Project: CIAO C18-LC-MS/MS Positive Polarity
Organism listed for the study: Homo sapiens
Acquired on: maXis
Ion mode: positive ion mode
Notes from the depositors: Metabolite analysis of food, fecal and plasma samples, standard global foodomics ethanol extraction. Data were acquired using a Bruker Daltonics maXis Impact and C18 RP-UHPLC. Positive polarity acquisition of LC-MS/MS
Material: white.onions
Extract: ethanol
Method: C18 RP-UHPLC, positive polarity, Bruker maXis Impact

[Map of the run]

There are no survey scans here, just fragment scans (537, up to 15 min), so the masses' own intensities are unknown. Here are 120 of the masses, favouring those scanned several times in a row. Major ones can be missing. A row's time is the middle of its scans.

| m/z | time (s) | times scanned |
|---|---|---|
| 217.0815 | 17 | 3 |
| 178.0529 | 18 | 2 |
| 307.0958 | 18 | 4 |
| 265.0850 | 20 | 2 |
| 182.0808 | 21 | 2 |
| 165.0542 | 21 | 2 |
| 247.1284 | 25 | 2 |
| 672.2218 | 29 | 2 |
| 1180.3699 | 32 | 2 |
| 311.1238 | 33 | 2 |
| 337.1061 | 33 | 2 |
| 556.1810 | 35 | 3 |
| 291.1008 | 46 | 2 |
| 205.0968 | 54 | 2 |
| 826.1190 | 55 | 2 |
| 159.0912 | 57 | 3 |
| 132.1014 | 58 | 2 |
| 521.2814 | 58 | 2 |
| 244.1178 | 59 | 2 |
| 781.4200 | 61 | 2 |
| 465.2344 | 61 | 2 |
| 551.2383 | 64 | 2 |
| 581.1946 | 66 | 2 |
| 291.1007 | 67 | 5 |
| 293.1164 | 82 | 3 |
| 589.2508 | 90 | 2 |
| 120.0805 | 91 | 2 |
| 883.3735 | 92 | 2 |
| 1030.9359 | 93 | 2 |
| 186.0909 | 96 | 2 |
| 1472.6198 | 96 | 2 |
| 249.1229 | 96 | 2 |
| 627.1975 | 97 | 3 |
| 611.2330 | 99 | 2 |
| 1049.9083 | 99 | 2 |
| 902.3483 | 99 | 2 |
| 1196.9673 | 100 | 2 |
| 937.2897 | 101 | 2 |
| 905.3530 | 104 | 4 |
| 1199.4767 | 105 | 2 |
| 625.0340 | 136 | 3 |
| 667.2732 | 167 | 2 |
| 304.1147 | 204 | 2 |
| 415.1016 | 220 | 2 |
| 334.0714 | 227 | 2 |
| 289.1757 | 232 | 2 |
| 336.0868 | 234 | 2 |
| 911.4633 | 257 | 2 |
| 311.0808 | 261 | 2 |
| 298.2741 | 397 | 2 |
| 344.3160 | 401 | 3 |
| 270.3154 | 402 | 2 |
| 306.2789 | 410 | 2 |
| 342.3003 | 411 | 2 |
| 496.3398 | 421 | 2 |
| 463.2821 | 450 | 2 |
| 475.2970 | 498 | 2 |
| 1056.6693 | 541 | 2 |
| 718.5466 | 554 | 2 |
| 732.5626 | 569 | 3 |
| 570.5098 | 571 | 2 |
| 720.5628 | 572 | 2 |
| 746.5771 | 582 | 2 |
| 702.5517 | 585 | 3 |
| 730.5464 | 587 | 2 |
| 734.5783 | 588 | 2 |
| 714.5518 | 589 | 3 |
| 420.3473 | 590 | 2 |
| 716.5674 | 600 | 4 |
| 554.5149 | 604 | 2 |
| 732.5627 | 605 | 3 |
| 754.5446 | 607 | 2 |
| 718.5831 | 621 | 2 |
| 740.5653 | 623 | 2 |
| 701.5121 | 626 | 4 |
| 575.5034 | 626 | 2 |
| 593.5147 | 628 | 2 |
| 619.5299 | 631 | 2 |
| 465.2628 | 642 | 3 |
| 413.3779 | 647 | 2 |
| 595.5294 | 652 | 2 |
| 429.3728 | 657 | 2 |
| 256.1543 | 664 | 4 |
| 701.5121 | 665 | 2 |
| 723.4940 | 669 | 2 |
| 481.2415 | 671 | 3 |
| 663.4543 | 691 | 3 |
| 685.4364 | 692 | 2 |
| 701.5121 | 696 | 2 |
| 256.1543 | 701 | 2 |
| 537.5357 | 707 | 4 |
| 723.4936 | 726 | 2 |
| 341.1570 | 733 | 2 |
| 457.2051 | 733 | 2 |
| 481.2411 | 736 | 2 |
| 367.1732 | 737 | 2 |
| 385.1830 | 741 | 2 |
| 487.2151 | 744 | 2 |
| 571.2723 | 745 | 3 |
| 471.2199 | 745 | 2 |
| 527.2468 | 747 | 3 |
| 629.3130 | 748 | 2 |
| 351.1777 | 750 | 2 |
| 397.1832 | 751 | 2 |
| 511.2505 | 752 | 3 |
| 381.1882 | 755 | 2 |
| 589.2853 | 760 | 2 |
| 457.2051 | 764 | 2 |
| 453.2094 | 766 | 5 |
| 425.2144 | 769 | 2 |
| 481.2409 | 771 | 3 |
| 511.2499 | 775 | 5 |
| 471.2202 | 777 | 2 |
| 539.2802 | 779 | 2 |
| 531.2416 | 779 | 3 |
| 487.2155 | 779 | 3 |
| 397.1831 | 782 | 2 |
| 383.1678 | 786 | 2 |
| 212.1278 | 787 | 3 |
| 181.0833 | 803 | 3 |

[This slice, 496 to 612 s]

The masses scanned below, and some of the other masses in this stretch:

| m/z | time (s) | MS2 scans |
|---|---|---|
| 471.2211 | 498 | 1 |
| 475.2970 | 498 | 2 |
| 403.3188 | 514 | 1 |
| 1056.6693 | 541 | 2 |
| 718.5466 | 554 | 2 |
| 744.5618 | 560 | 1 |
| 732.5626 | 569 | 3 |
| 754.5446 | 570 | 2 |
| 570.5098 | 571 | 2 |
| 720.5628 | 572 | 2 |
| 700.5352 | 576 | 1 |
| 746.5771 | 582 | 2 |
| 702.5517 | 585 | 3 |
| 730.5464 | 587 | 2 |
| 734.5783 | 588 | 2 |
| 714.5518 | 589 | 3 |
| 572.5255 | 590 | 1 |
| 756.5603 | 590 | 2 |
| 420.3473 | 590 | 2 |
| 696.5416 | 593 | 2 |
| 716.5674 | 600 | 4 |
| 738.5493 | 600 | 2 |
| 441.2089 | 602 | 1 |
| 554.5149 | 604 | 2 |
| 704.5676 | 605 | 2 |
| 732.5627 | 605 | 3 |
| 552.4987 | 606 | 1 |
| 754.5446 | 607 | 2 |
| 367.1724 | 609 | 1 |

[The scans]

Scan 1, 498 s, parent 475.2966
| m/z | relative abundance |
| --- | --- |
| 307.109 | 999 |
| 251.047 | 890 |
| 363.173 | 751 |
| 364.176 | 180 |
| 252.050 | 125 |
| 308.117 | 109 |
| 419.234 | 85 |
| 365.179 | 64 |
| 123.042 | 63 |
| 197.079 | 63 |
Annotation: Ion C28H44O4P+, likely [M+H]+ of C28H43O4P; structure open. Class: Organic phosphoric acids and derivatives.
Assigned peaks:
  m/z 419.234 C24H36O4P+ (loss of C4H8)
  m/z 363.173 C20H28O4P+
  m/z 308.117 C16H21O4P+•
  m/z 307.109 C16H20O4P+
  m/z 251.047 C12H12O4P+

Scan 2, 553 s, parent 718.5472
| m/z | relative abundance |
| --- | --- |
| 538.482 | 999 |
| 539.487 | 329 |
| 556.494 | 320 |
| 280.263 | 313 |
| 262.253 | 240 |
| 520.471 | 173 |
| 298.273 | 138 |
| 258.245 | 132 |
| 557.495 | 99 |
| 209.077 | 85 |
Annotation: A weak lead: HexCer 33:1;O4, C39H75NO10, [M+H]+.
Assigned peaks:
  m/z 556.494 C33H66NO5+
  m/z 538.482 C33H64NO4+
  m/z 520.471 C33H62NO3+
  m/z 298.273 C18H36NO2+
  m/z 280.263 C18H34NO+
  m/z 262.253 C18H32N+

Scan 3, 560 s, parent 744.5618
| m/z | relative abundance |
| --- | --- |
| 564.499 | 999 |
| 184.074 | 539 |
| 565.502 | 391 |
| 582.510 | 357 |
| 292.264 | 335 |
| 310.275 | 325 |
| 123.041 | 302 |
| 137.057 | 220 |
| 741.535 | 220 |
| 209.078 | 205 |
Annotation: Neutral losses: C6H10O5 to 582.510, C6H12O6 to 564.499.

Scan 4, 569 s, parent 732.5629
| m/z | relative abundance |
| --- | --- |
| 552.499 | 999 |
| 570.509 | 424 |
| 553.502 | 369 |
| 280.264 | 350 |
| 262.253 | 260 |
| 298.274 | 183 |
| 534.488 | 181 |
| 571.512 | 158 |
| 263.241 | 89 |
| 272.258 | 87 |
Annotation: Ion C40H78NO10+, likely [M+H]+ of C40H77NO10; structure open. Class: Sphingolipids.
Assigned peaks:
  m/z 570.509 C34H68NO5+
  m/z 552.499 C34H66NO4+
  m/z 534.488 C34H64NO3+
  m/z 298.274 C18H36NO2+
  m/z 280.264 C18H34NO+
  m/z 272.258 C16H34NO2+
  m/z 262.253 C18H32N+

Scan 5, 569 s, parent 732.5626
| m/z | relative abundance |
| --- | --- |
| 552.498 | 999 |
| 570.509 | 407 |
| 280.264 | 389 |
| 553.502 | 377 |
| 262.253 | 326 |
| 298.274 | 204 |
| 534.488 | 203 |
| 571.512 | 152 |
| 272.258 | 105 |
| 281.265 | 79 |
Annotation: Ion C40H78NO10+, likely [M+H]+ of C40H77NO10; structure open. Class: Sphingolipids.
Assigned peaks:
  m/z 570.509 C34H68NO5+
  m/z 552.498 C34H66NO4+
  m/z 534.488 C34H64NO3+
  m/z 298.274 C18H36NO2+
  m/z 280.264 C18H34NO+
  m/z 272.258 C16H34NO2+
  m/z 262.253 C18H32N+

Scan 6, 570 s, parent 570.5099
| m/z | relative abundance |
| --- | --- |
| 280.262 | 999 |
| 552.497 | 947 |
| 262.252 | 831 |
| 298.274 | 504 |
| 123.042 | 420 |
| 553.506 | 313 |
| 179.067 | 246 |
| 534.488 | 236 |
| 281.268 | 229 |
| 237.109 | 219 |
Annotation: Ion C34H68NO5+, likely [M+H]+ of C34H67NO5; structure open.

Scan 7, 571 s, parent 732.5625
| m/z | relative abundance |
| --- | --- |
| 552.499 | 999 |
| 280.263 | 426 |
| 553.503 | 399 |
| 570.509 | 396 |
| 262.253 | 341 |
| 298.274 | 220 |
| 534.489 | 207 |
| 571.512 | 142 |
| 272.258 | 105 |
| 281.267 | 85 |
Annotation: Ion C40H78NO10+, likely [M+H]+ of C40H77NO10; structure open. Class: Sphingolipids.
Assigned peaks:
  m/z 570.509 C34H68NO5+
  m/z 552.499 C34H66NO4+
  m/z 534.489 C34H64NO3+
  m/z 298.274 C18H36NO2+
  m/z 280.263 C18H34NO+
  m/z 272.258 C16H34NO2+
  m/z 262.253 C18H32N+

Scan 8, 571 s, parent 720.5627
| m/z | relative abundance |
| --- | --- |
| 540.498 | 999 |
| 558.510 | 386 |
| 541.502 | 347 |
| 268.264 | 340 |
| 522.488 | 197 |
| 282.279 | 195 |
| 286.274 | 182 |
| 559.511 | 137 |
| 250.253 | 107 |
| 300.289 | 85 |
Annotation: Ion C39H78NO10+, likely [M+H]+ of C39H77NO10; structure open.
Assigned peaks:
  m/z 558.510 C33H68NO5+
  m/z 540.498 C33H66NO4+
  m/z 522.488 C33H64NO3+
  m/z 300.289 C18H38NO2+
  m/z 286.274 C17H36NO2+
  m/z 282.279 C18H36NO+
  m/z 268.264 C17H34NO+
  m/z 250.253 C17H32N+

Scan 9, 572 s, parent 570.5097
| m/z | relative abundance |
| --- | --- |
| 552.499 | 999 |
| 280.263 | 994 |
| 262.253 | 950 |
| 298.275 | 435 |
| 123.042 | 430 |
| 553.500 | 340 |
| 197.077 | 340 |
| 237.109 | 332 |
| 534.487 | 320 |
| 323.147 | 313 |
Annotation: Ion C34H68NO5+, likely [M+H]+ of C34H67NO5; structure open.

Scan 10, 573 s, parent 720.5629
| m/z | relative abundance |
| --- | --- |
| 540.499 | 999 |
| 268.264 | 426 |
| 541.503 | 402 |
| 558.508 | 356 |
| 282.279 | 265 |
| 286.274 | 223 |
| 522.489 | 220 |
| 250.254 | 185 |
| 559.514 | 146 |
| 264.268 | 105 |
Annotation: Ion C39H78NO10+, likely [M+H]+ of C39H77NO10; structure open.
Assigned peaks:
  m/z 558.508 C33H68NO5+
  m/z 540.499 C33H66NO4+
  m/z 522.489 C33H64NO3+
  m/z 286.274 C17H36NO2+
  m/z 282.279 C18H36NO+
  m/z 268.264 C17H34NO+
  m/z 264.268 C18H34N+

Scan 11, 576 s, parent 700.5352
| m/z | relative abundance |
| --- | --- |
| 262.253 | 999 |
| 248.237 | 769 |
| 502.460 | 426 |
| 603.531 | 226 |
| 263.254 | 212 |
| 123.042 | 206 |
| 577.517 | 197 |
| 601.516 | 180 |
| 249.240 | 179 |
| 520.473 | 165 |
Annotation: Likely the lipid HexCer 33:2;O3 (C39H73NO9, [M+H]+).
Assigned peaks:
  m/z 577.517 C37H69O4+
  m/z 520.473 C33H62NO3+
  m/z 502.460 C33H60NO2+
  m/z 262.253 C18H32N+
  m/z 248.237 C17H30N+

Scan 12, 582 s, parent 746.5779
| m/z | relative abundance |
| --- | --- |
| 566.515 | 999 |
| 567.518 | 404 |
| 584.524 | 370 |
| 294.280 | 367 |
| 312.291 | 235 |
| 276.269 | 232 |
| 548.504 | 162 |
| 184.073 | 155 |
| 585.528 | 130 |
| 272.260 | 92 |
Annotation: A weak lead: HexCer 35:1;O4, C41H79NO10, [M+H]+.
Assigned peaks:
  m/z 584.524 C35H70NO5+
  m/z 566.515 C35H68NO4+
  m/z 548.504 C35H66NO3+
  m/z 312.291 C19H38NO2+
  m/z 294.280 C19H36NO+
  m/z 276.269 C19H34N+

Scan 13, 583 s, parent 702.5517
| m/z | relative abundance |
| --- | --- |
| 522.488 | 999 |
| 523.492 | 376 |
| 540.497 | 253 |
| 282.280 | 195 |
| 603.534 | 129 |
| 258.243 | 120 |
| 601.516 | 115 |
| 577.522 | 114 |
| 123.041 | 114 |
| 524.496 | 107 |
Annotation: A weak lead: HexCer 33:1;O3, C39H75NO9, [M+H]+.
Assigned peaks:
  m/z 540.497 C33H66NO4+
  m/z 522.488 C33H64NO3+
  m/z 282.280 C18H36NO+
  m/z 258.243 C15H32NO2+

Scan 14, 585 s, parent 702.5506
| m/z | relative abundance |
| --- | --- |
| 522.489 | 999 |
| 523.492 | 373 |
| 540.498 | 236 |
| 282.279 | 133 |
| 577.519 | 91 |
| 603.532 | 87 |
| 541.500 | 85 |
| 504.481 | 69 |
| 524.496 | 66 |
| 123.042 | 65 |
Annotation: A weak lead: HexCer 33:1;O3, C39H75NO9, [M+H]+.
Assigned peaks:
  m/z 577.519 C37H69O4+
  m/z 540.498 C33H66NO4+
  m/z 522.489 C33H64NO3+
  m/z 282.279 C18H36NO+

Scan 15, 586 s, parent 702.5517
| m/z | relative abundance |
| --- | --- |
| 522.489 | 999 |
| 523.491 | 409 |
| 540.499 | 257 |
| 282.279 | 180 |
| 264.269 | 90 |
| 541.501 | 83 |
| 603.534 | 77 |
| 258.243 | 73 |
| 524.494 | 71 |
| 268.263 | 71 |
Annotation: A weak lead: HexCer 33:1;O3, C39H75NO9, [M+H]+.
Assigned peaks:
  m/z 540.499 C33H66NO4+
  m/z 522.489 C33H64NO3+
  m/z 282.279 C18H36NO+
  m/z 268.263 C17H34NO+
  m/z 264.269 C18H34N+
  m/z 258.243 C15H32NO2+

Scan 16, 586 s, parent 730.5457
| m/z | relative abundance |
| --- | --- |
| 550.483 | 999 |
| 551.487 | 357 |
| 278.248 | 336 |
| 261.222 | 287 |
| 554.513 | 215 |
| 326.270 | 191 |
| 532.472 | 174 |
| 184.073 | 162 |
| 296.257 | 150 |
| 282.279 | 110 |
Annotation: Ion C40H76NO10+, likely [M+H]+ of C40H75NO10; structure open.
Assigned peaks:
  m/z 554.513 C34H68NO4+
  m/z 550.483 C34H64NO4+
  m/z 532.472 C34H62NO3+
  m/z 326.270 C19H36NO3+
  m/z 296.257 C18H34NO2+
  m/z 282.279 C18H36NO+
  m/z 278.248 C18H32NO+
  m/z 261.222 C18H29O+

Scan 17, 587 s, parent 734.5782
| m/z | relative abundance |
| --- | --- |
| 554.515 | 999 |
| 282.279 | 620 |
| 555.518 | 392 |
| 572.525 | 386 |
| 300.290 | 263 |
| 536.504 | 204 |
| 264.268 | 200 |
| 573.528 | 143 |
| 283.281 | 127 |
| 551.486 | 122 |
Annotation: Ion C40H80NO10+, likely [M+H]+ of C40H79NO10; structure open. Class: Sphingolipids.
Assigned peaks:
  m/z 572.525 C34H70NO5+
  m/z 554.515 C34H68NO4+
  m/z 536.504 C34H66NO3+
  m/z 300.290 C18H38NO2+
  m/z 282.279 C18H36NO+
  m/z 264.268 C18H34N+

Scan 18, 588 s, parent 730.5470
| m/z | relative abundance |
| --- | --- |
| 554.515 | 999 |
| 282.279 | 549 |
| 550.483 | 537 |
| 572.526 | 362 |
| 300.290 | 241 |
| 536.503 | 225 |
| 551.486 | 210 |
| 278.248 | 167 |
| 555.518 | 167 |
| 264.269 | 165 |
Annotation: Ion C40H76NO10+, likely [M+H]+ of C40H75NO10; structure open.
Assigned peaks:
  m/z 572.526 C34H70NO5+
  m/z 554.515 C34H68NO4+
  m/z 550.483 C34H64NO4+
  m/z 536.503 C34H66NO3+
  m/z 300.290 C18H38NO2+
  m/z 282.279 C18H36NO+
  m/z 278.248 C18H32NO+
  m/z 264.269 C18H34N+

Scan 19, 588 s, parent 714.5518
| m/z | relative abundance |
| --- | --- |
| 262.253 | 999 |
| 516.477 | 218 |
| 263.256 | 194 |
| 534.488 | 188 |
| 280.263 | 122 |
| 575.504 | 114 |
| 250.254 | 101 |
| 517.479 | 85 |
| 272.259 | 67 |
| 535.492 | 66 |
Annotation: A weak lead: HexCer 34:2;O3, C40H75NO9, [M+H]+.
Assigned peaks:
  m/z 575.504 C37H67O4+
  m/z 534.488 C34H64NO3+
  m/z 516.477 C34H62NO2+
  m/z 280.263 C18H34NO+
  m/z 272.259 C16H34NO2+
  m/z 262.253 C18H32N+

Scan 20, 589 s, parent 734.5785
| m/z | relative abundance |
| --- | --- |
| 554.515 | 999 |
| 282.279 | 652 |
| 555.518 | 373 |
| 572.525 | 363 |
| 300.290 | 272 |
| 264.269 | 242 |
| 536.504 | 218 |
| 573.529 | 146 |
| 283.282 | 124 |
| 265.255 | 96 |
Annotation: Ion C40H80NO10+, likely [M+H]+ of C40H79NO10; structure open. Class: Sphingolipids.
Assigned peaks:
  m/z 572.525 C34H70NO5+
  m/z 554.515 C34H68NO4+
  m/z 536.504 C34H66NO3+
  m/z 300.290 C18H38NO2+
  m/z 282.279 C18H36NO+
  m/z 264.269 C18H34N+

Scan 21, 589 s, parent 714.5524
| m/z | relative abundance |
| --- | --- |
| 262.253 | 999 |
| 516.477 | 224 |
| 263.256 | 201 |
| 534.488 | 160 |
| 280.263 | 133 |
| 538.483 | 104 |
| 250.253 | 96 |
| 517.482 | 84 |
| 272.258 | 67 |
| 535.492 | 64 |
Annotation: A weak lead: HexCer 34:2;O3, C40H75NO9, [M+H]+.
Assigned peaks:
  m/z 538.483 C33H64NO4+
  m/z 534.488 C34H64NO3+
  m/z 516.477 C34H62NO2+
  m/z 280.263 C18H34NO+
  m/z 272.258 C16H34NO2+
  m/z 262.253 C18H32N+
  m/z 250.253 C17H32N+

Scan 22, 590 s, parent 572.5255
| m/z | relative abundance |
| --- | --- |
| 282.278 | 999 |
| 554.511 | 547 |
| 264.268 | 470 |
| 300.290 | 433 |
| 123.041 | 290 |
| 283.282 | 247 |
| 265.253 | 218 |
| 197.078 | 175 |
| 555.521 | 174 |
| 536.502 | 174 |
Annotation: Composition C34H70NO5+; not identified further. Class: Sphingolipids.
Assigned peaks:
  m/z 554.511 C34H68NO4+ (loss of H2O)
  m/z 536.502 C34H66NO3+ (loss of 2 H2O)
  m/z 300.290 C18H38NO2+
  m/z 282.278 C18H36NO+
  m/z 265.253 C18H33O+
  m/z 264.268 C18H34N+

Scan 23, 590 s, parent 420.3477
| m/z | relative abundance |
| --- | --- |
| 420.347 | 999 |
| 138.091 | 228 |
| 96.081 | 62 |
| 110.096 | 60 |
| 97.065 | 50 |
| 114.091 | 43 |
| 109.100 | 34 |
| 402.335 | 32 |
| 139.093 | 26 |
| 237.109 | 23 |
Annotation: Ion C26H46NO3+, likely [M+H]+ of C26H45NO3; structure open.
Assigned peaks:
  m/z 420.347 C26H46NO3+ (precursor)
  m/z 402.335 C26H44NO2+ (loss of H2O)
  m/z 138.091 C8H12NO+
  m/z 114.091 C6H12NO+
  m/z 110.096 C7H12N+
  m/z 109.100 C8H13+
  m/z 97.065 C6H9O+
  m/z 96.081 C6H10N+

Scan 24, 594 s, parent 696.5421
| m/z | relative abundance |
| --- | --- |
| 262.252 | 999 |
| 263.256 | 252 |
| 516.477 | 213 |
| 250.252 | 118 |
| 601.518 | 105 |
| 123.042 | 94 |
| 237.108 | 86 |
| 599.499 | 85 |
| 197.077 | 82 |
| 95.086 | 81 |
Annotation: Elutes with scan 19, and together they fit one molecule, C40H75NO9, as [M+H]+ there and [M+H-H2O]+ here. Going by this scan only: Neutral losses: C6H12O6 to 516.477.

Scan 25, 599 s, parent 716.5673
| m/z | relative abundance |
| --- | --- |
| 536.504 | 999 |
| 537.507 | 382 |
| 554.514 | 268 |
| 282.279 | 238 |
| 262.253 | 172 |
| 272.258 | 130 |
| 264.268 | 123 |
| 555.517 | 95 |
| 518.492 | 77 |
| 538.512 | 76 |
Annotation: Ion C40H78NO9+, likely [M+H]+ of C40H77NO9; structure open. Class: Sphingolipids.
Assigned peaks:
  m/z 554.514 C34H68NO4+
  m/z 536.504 C34H66NO3+
  m/z 518.492 C34H64NO2+
  m/z 282.279 C18H36NO+
  m/z 272.258 C16H34NO2+
  m/z 264.268 C18H34N+
  m/z 262.253 C18H32N+

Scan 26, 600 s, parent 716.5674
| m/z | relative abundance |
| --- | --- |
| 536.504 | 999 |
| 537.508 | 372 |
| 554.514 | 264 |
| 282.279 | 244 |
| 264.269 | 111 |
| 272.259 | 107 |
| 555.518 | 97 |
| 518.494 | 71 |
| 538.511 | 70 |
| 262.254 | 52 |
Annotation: Ion C40H78NO9+, likely [M+H]+ of C40H77NO9; structure open. Class: Sphingolipids.
Assigned peaks:
  m/z 554.514 C34H68NO4+
  m/z 536.504 C34H66NO3+
  m/z 518.494 C34H64NO2+
  m/z 282.279 C18H36NO+
  m/z 272.259 C16H34NO2+
  m/z 264.269 C18H34N+
  m/z 262.254 C18H32N+

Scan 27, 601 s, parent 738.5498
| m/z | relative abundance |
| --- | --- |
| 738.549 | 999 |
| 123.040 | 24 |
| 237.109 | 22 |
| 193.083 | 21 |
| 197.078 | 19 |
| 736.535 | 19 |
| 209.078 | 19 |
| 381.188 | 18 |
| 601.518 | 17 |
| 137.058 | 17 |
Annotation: Elutes with scan 25, and together they fit one molecule, C40H77NO9, as [M+H]+ there and [M+Na]+ here. The ion is then C40H77NNaO9+.
Assigned peaks:
  m/z 738.549 C40H77NNaO9+ (precursor)
  m/z 381.188 C18H30NaO7+
  m/z 197.078 C8H14NaO4+
  m/z 193.083 C9H14NaO3+
  m/z 137.058 C6H10NaO2+

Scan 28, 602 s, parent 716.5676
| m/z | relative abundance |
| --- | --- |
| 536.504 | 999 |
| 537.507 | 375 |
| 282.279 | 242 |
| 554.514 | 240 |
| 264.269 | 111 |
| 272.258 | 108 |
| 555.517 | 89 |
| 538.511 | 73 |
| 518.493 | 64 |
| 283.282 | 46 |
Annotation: Ion C40H78NO9+, likely [M+H]+ of C40H77NO9; structure open. Class: Sphingolipids.
Assigned peaks:
  m/z 554.514 C34H68NO4+
  m/z 536.504 C34H66NO3+
  m/z 518.493 C34H64NO2+
  m/z 282.279 C18H36NO+
  m/z 272.258 C16H34NO2+
  m/z 264.269 C18H34N+

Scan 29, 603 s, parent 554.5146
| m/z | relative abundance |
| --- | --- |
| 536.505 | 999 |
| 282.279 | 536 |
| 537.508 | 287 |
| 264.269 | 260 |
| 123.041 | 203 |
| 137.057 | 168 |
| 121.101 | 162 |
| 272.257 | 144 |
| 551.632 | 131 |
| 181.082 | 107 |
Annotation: Ion C34H68NO4+, likely [M+H]+ of C34H67NO4; structure open. Class: Sphingolipids.
Assigned peaks:
  m/z 536.505 C34H66NO3+ (loss of H2O)
  m/z 282.279 C18H36NO+
  m/z 272.257 C16H34NO2+
  m/z 121.101 C9H13+

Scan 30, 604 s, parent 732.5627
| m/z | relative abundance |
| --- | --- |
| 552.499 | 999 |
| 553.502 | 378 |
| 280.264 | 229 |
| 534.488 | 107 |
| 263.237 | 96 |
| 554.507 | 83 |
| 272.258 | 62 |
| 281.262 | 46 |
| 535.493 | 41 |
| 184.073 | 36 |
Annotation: Ion C40H78NO10+, likely [M+H]+ of C40H77NO10; structure open. Class: Sphingolipids.
Assigned peaks:
  m/z 552.499 C34H66NO4+
  m/z 534.488 C34H64NO3+
  m/z 280.264 C18H34NO+
  m/z 272.258 C16H34NO2+
  m/z 263.237 C18H31O+

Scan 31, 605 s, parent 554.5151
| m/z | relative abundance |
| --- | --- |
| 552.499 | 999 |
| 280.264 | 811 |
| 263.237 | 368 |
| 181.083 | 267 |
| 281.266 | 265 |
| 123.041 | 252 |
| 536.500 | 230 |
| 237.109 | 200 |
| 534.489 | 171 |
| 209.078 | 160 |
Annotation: Ion formula probably C34H68NO4+.

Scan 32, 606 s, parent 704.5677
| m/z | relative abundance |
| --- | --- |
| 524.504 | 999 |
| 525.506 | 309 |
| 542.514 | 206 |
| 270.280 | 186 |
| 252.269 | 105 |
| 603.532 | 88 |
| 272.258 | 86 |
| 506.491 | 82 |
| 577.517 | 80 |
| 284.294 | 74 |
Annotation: Ion C39H78NO9+, likely [M+H]+ of C39H77NO9; structure open. Class: Sphingolipids.
Assigned peaks:
  m/z 577.517 C37H69O4+
  m/z 542.514 C33H68NO4+
  m/z 524.504 C33H66NO3+
  m/z 506.491 C33H64NO2+
  m/z 284.294 C18H38NO+
  m/z 272.258 C16H34NO2+
  m/z 270.280 C17H36NO+
  m/z 252.269 C17H34N+

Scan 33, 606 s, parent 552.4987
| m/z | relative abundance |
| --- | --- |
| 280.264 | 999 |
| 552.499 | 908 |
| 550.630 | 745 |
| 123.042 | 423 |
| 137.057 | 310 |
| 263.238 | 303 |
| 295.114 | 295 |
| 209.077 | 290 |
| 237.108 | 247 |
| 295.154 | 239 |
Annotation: Ion formula probably C34H66NO4+.

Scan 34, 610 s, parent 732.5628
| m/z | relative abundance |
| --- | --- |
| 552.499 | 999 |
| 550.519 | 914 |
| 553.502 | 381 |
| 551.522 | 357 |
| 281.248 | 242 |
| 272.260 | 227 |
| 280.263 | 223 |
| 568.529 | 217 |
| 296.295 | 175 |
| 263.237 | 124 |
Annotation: Likely the lipid HexCer 34:1;O4 (C40H77NO10, [M+H]+).
Assigned peaks:
  m/z 568.529 C35H70NO4+
  m/z 552.499 C34H66NO4+
  m/z 550.519 C35H68NO3+
  m/z 296.295 C19H38NO+
  m/z 281.248 C18H33O2+
  m/z 280.263 C18H34NO+
  m/z 263.237 C18H31O+

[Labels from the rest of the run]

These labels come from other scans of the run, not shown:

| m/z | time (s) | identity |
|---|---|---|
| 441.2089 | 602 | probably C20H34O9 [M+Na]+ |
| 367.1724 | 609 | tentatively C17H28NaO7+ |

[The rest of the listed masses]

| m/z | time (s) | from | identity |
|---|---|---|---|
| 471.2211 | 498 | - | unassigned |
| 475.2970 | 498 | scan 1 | probably C28H43O4P [M+H]+ |
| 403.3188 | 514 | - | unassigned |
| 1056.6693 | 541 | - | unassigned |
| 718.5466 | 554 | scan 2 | tentatively HexCer 33:1;O4, C39H75NO10 [M+H]+ |
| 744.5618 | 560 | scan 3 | unassigned |
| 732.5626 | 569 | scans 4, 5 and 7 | probably C40H77NO10 [M+H]+ |
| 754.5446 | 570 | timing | probably [M+Na]+ of the molecule that gives 732.5626 (C40H77NO10) |
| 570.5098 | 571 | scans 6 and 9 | probably C34H67NO5 [M+H]+ |
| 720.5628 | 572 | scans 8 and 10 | probably C39H77NO10 [M+H]+ |
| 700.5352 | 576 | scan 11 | likely HexCer 33:2;O3, C39H73NO9 [M+H]+ |
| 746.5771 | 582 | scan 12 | tentatively HexCer 35:1;O4, C41H79NO10 [M+H]+ |
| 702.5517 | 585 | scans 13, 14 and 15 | tentatively HexCer 33:1;O3, C39H75NO9 [M+H]+ |
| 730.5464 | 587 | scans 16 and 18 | probably C40H75NO10 [M+H]+ |
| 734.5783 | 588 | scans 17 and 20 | probably C40H79NO10 [M+H]+ |
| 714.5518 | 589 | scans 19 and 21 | tentatively HexCer 34:2;O3, C40H75NO9 [M+H]+ |
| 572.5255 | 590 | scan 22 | C34H70NO5+ |
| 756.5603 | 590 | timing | probably [M+Na]+ of the molecule that gives 734.5783 (C40H79NO10) |
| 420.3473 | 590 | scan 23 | probably C26H45NO3 [M+H]+ |
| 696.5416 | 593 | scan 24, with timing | probably [M+H-H2O]+ of the molecule that gives 714.5518 (tentatively HexCer 34:2;O3) |
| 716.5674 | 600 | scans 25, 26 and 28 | probably C40H77NO9 [M+H]+ |
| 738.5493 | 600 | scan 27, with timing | probably [M+Na]+ of the molecule that gives 716.5674 (C40H77NO9) |
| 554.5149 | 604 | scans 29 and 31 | probably C34H67NO4 [M+H]+ |
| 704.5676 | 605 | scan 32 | probably C39H77NO9 [M+H]+ |
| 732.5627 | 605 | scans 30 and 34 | likely HexCer 34:1;O4, C40H77NO10 [M+H]+ |
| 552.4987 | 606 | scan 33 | tentatively C34H66NO4+ |
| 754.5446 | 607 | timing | probably [M+Na]+ of the molecule that gives 732.5627 (likely HexCer 34:1;O4) |

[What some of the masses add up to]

- At 569 s, 2 masses probably come from one molecule, C40H77NO10: 732.5626 [M+H]+ and 754.5446 [M+Na]+.
- At 588 s, 2 masses probably come from one molecule, C40H79NO10: 734.5783 [M+H]+ and 756.5603 [M+Na]+.
- At 589 s, 2 masses probably come from one molecule, tentatively HexCer 34:2;O3 (C40H75NO9): 714.5518 [M+H]+ and 696.5416 [M+H-H2O]+.
- At 600 s, 2 masses probably come from one molecule, C40H77NO9: 716.5674 [M+H]+ and 738.5493 [M+Na]+.
- At 605 s, 2 masses probably come from one molecule, likely HexCer 34:1;O4 (C40H77NO10): 732.5627 [M+H]+ and 754.5446 [M+Na]+.